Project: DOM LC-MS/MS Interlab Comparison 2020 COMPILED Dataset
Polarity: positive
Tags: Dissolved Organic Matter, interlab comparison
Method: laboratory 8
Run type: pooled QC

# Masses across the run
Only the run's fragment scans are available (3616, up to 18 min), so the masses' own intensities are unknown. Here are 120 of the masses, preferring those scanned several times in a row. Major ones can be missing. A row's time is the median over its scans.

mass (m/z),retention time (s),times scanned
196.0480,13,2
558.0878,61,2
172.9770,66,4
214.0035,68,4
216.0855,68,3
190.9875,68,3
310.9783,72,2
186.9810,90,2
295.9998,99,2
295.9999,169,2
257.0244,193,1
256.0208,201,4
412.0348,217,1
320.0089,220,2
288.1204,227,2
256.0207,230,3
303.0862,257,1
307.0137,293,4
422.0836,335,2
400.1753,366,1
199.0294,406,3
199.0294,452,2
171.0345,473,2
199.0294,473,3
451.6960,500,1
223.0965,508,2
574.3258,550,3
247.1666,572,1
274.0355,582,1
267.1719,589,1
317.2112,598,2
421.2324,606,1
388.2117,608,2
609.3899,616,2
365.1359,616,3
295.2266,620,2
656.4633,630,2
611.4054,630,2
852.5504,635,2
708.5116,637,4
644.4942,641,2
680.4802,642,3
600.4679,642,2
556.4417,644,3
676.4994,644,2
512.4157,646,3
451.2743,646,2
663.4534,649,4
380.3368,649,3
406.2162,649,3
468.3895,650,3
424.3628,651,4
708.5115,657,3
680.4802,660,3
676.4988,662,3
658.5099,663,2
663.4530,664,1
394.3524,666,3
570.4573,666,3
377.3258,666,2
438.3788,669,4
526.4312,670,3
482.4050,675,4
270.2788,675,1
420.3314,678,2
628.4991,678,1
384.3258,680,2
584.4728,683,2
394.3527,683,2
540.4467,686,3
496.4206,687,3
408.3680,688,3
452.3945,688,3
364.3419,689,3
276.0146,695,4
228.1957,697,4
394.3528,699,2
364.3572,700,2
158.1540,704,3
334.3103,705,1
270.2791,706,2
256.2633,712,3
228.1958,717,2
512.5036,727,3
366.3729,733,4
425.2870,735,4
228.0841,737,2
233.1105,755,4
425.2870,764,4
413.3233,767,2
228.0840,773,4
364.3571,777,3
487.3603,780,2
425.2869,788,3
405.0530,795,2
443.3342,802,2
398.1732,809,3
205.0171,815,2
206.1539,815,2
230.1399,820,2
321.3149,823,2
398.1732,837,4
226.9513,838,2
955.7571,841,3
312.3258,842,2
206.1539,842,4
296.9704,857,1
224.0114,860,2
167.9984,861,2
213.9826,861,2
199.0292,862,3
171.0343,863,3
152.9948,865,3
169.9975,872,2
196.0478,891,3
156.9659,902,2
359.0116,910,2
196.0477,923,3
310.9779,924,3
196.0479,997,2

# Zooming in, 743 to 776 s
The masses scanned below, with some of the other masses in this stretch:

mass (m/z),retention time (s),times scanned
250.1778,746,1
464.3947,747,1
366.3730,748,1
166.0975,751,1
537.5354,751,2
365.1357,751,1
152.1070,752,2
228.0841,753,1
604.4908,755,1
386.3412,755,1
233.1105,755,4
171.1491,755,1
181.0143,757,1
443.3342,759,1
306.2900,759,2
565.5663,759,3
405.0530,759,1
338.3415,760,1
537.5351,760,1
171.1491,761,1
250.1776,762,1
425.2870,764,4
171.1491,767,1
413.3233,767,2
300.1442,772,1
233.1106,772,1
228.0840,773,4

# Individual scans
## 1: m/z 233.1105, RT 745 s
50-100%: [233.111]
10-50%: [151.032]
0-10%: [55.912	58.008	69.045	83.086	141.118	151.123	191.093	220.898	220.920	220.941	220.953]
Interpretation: Ion C13H17N2S+, likely [M+H]+ of C13H16N2S; structure open. Estimated probability 0.79.
Structure candidates for C13H16N2S [M+H]+, most likely first:
  N-Cyclohexyl-1,3-benzothiazol-2-amine, c1ccc2sc(NC3CCCCC3)nc2c1, p=0.16
  something else, p=0.84
Annotated peaks:
  m/z 233.111 C13H17N2S+ precursor
  m/z 151.123 C9H15N2+
  m/z 151.032 C7H7N2S+
  m/z 83.086 C6H11+
  m/z 69.045 C3H5N2+

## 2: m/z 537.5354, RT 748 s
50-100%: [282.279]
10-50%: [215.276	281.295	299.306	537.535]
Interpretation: [M+H]+ of C34H68N2O2; probably N-[2-(hexadecanoylamino)ethyl]hexadecanamide, CCCCCCCCCCCCCCCC(=O)NCCNC(=O)CCCCCCCCCCCCCCC or a near isomer. Estimated probability 0.72.
Annotated peaks:
  m/z 537.535 C34H69N2O2+ precursor
  m/z 299.306 C18H39N2O+
  m/z 282.279 C18H36NO+
  m/z 281.295 C18H37N2+

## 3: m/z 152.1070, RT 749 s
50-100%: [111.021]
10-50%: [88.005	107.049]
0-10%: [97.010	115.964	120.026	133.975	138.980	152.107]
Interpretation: Ion formula probably C9H14NO+. Much of the strong signal is not assigned to this ion.

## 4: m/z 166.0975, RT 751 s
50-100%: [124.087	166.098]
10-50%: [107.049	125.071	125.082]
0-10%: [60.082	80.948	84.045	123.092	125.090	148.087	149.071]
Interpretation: Ion C8H12N3O+, likely [M+H]+ of C8H11N3O; structure open. Estimated probability 0.87.
Structure candidates for C8H11N3O [M+H]+, most likely first:
  N-(2,5-dimethylpyrimidin-4-yl)acetamide, CC(=O)Nc1nc(C)ncc1C (in silico), p=0.09
  CC(=O)Nc1cnc(C)nc1C (in silico), p=0.04
  CC(=O)Nc1nc(C)cnc1C (in silico), p=0.04
  something else, p=0.83
Annotated peaks:
  m/z 166.098 C8H12N3O+ precursor
  m/z 149.071 C8H9N2O+
  m/z 125.071 C6H9N2O+
  m/z 124.087 C6H10N3+
  m/z 107.049 C7H7O+
  m/z 84.045 C4H6NO+

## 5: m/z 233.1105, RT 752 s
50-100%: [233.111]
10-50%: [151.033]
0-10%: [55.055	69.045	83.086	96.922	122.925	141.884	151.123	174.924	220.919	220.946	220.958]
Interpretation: Ion C13H17N2S+, likely [M+H]+ of C13H16N2S; structure open. Estimated probability 0.80.
Structure candidates for C13H16N2S [M+H]+, most likely first:
  N-Cyclohexyl-1,3-benzothiazol-2-amine, c1ccc2sc(NC3CCCCC3)nc2c1, p=0.17
  something else, p=0.83
Annotated peaks:
  m/z 233.111 C13H17N2S+ precursor
  m/z 151.123 C9H15N2+
  m/z 151.033 C7H7N2S+
  m/z 83.086 C6H11+
  m/z 69.045 C3H5N2+
  m/z 55.055 C4H7+

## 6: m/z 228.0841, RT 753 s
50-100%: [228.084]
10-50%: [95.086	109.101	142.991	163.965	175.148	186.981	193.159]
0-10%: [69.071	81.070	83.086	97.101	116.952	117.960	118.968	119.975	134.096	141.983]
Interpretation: No formula scored well. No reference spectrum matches.

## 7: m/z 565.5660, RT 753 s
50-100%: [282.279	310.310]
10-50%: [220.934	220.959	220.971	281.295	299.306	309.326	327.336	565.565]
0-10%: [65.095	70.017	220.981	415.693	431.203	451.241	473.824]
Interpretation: [M+H]+ of C36H72N2O2; probably N-[2-(hexadecanoylamino)ethyl]octadecanamide, CCCCCCCCCCCCCCCCCC(=O)NCCNC(=O)CCCCCCCCCCCCCCC or a near isomer.

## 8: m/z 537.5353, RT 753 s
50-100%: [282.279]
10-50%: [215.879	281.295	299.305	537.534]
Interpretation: [M+H]+ of C34H68N2O2; probably N-[2-(hexadecanoylamino)ethyl]hexadecanamide, CCCCCCCCCCCCCCCC(=O)NCCNC(=O)CCCCCCCCCCCCCCC or a near isomer. Estimated probability 0.72.
Annotated peaks:
  m/z 537.534 C34H69N2O2+ precursor
  m/z 299.305 C18H39N2O+
  m/z 282.279 C18H36NO+
  m/z 281.295 C18H37N2+

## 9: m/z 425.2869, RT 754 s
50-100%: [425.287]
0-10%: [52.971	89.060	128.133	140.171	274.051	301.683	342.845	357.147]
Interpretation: Ion formula probably C22H42NaO6+. Another ion of the same compound would help confirm this.

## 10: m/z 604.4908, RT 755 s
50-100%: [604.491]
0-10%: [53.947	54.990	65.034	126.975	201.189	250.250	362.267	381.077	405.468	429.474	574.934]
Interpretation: Ion formula probably C35H67NNaO5+. Another ion of the same compound would help confirm this.

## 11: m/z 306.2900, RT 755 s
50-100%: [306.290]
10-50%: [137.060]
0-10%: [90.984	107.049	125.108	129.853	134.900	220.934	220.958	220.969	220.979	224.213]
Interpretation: No formula scored well. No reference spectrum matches.

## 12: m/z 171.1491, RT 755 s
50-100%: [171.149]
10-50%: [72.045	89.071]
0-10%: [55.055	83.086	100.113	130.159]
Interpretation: Ion C9H19N2O+, likely [M+H]+ of C9H18N2O; structure open. Estimated probability 0.90.
Structure candidates for C9H18N2O [M+H]+, most likely first:
  3-Cyclohexyl-1,1-dimethylurea, CN(C)C(=O)NC1CCCCC1, p=0.28
  something else, p=0.72
Annotated peaks:
  m/z 171.149 C9H19N2O+ precursor
  m/z 100.113 C6H14N+
  m/z 89.071 C3H9N2O+
  m/z 83.086 C6H11+
  m/z 72.045 C3H6NO+

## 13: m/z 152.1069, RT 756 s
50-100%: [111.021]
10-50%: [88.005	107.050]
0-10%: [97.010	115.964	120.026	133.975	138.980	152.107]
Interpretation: Ion formula probably C9H14NO+. Much of the strong signal is not assigned to this ion.

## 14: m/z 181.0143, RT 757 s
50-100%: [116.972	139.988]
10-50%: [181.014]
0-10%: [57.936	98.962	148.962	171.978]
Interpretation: Likely inorganic or metal-containing ion. Estimated probability 0.80.

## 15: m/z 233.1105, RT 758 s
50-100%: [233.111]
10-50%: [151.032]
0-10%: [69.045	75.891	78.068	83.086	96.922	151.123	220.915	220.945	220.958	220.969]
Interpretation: Ion C13H17N2S+, likely [M+H]+ of C13H16N2S; structure open. Estimated probability 0.81.
Structure candidates for C13H16N2S [M+H]+, most likely first:
  N-Cyclohexyl-1,3-benzothiazol-2-amine, c1ccc2sc(NC3CCCCC3)nc2c1, p=0.17
  something else, p=0.83
Annotated peaks:
  m/z 233.111 C13H17N2S+ precursor
  m/z 151.123 C9H15N2+
  m/z 151.032 C7H7N2S+
  m/z 83.086 C6H11+
  m/z 69.045 C3H5N2+

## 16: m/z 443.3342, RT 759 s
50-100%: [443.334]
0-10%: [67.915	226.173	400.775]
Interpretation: The ion is C23H48NaO6+. Another ion of the same compound would help confirm this.

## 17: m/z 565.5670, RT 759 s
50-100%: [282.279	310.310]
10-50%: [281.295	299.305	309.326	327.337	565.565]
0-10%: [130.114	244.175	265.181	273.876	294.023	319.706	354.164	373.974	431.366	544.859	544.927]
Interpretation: The ion is C36H73N2O2+.

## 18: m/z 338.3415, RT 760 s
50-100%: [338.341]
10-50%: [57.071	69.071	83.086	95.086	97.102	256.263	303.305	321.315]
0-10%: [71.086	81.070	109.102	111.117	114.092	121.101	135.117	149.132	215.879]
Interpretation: Probably FA 22:1 amide, C22H43NO, as [M+H]+. Estimated probability 0.79.
Annotated peaks:
  m/z 338.341 C22H44NO+ precursor
  m/z 303.305 C22H39+
  m/z 256.263 C16H34NO+
  m/z 149.132 C11H17+
  m/z 135.117 C10H15+
  m/z 121.101 C9H13+
  m/z 114.092 C6H12NO+
  m/z 111.117 C8H15+
  m/z 109.102 C8H13+
  m/z 97.102 C7H13+
  m/z 95.086 C7H11+
  m/z 83.086 C6H11+
  m/z 81.070 C6H9+
  m/z 71.086 C5H11+
  m/z 69.071 C5H9+
  m/z 57.071 C4H9+

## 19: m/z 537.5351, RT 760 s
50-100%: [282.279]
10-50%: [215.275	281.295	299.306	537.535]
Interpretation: [M+H]+ of C34H68N2O2; probably N-[2-(hexadecanoylamino)ethyl]hexadecanamide, CCCCCCCCCCCCCCCC(=O)NCCNC(=O)CCCCCCCCCCCCCCC or a near isomer. Estimated probability 0.72.
Annotated peaks:
  m/z 537.535 C34H69N2O2+ precursor
  m/z 299.306 C18H39N2O+
  m/z 282.279 C18H36NO+
  m/z 281.295 C18H37N2+

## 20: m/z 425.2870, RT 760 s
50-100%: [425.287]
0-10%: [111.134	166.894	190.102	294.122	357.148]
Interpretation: Ion formula probably C22H42NaO6+. Another ion of the same compound would help confirm this.

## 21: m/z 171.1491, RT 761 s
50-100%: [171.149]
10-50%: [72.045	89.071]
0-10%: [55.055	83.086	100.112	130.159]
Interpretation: Ion C9H19N2O+, likely [M+H]+ of C9H18N2O; structure open. Estimated probability 0.90.
Structure candidates for C9H18N2O [M+H]+, most likely first:
  3-Cyclohexyl-1,1-dimethylurea, CN(C)C(=O)NC1CCCCC1, p=0.28
  something else, p=0.72
Annotated peaks:
  m/z 171.149 C9H19N2O+ precursor
  m/z 100.112 C6H14N+
  m/z 89.071 C3H9N2O+
  m/z 83.086 C6H11+
  m/z 72.045 C3H6NO+

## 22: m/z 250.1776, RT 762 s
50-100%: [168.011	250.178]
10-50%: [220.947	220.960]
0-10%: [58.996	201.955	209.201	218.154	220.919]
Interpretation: The ion is C13H25NNaO2+. Another ion of the same compound would help confirm this.

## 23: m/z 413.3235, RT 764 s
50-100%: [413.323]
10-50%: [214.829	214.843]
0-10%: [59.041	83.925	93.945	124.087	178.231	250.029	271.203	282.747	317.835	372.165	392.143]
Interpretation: Ion formula probably C22H46NaO5+. Another ion of the same compound would help confirm this.

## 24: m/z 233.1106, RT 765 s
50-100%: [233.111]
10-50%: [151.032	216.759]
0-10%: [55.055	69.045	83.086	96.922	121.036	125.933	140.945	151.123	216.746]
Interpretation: Ion C13H17N2S+, likely [M+H]+ of C13H16N2S; structure open. Estimated probability 0.85.
Structure candidates for C13H16N2S [M+H]+, most likely first:
  N-Cyclohexyl-1,3-benzothiazol-2-amine, c1ccc2sc(NC3CCCCC3)nc2c1, p=0.20
  something else, p=0.80
Annotated peaks:
  m/z 233.111 C13H17N2S+ precursor
  m/z 151.123 C9H15N2+
  m/z 151.032 C7H7N2S+
  m/z 83.086 C6H11+
  m/z 69.045 C3H5N2+
  m/z 55.055 C4H7+

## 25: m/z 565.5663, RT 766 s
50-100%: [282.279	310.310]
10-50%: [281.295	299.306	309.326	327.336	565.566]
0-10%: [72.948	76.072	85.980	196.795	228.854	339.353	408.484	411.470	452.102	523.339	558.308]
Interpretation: [M+H]+ of C36H72N2O2; probably N-[2-(hexadecanoylamino)ethyl]octadecanamide, CCCCCCCCCCCCCCCCCC(=O)NCCNC(=O)CCCCCCCCCCCCCCC or a near isomer. Estimated probability 0.72.
Annotated peaks:
  m/z 565.566 C36H73N2O2+ precursor
  m/z 310.310 C20H40NO+
  m/z 299.306 C18H39N2O+
  m/z 282.279 C18H36NO+
  m/z 281.295 C18H37N2+

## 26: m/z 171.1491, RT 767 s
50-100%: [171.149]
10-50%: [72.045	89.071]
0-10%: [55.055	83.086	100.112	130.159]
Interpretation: Ion C9H19N2O+, likely [M+H]+ of C9H18N2O; structure open. Estimated probability 0.89.
Structure candidates for C9H18N2O [M+H]+, most likely first:
  3-Cyclohexyl-1,1-dimethylurea, CN(C)C(=O)NC1CCCCC1, p=0.28
  something else, p=0.72
Annotated peaks:
  m/z 171.149 C9H19N2O+ precursor
  m/z 100.112 C6H14N+
  m/z 89.071 C3H9N2O+
  m/z 83.086 C6H11+
  m/z 72.045 C3H6NO+

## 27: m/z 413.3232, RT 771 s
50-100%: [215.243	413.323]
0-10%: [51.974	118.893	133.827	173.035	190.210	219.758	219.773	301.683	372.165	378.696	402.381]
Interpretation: The ion is C22H46NaO5+. Another ion of the same compound would help confirm this.

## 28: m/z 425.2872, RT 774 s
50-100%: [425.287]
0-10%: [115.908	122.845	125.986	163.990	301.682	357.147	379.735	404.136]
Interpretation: Ion formula probably C22H42NaO6+. Another ion of the same compound would help confirm this.

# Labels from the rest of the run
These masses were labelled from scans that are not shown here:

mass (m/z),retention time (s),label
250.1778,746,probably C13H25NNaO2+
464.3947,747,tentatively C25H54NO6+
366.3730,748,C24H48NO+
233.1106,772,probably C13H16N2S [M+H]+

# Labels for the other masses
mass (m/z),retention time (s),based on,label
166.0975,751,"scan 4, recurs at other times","probably C8H11N3O [M+H]+ (perhaps background, or a peak's tail)"
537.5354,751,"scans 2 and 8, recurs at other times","likely N-[2-(hexadecanoylamino)ethyl]hexadecanamide or an isomer, C34H68N2O2 [M+H]+, usually a lab contaminant (perhaps background, or a peak's tail)"
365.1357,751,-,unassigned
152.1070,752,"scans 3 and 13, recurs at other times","tentatively C9H14NO+ (the spectrum may be mixed) (perhaps background, or a peak's tail)"
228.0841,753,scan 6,unassigned
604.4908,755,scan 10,tentatively C35H67NNaO5+
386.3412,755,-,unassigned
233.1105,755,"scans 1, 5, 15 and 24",probably C13H16N2S [M+H]+
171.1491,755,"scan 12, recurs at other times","probably C9H18N2O [M+H]+ (perhaps background, or a peak's tail)"
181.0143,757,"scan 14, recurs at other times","probably an inorganic or metal-containing ion (perhaps background, or a peak's tail)"
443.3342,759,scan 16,probably C23H48NaO6+
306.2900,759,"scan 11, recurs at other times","unassigned (perhaps background, or a peak's tail)"
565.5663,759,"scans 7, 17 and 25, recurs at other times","likely N-[2-(hexadecanoylamino)ethyl]octadecanamide or an isomer, C36H72N2O2 [M+H]+, usually a lab contaminant (perhaps background, or a peak's tail)"
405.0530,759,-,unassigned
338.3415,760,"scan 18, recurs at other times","likely FA 22:1 amide, C22H43NO [M+H]+, usually a lab contaminant (perhaps background, or a peak's tail)"
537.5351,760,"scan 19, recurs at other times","likely N-[2-(hexadecanoylamino)ethyl]hexadecanamide or an isomer, C34H68N2O2 [M+H]+, usually a lab contaminant (perhaps background, or a peak's tail)"
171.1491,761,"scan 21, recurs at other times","probably C9H18N2O [M+H]+ (perhaps background, or a peak's tail)"
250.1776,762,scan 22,probably C13H25NNaO2+
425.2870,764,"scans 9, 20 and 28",tentatively C22H42NaO6+
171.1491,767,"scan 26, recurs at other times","probably C9H18N2O [M+H]+ (perhaps background, or a peak's tail)"
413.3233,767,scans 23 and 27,tentatively C22H46NaO5+
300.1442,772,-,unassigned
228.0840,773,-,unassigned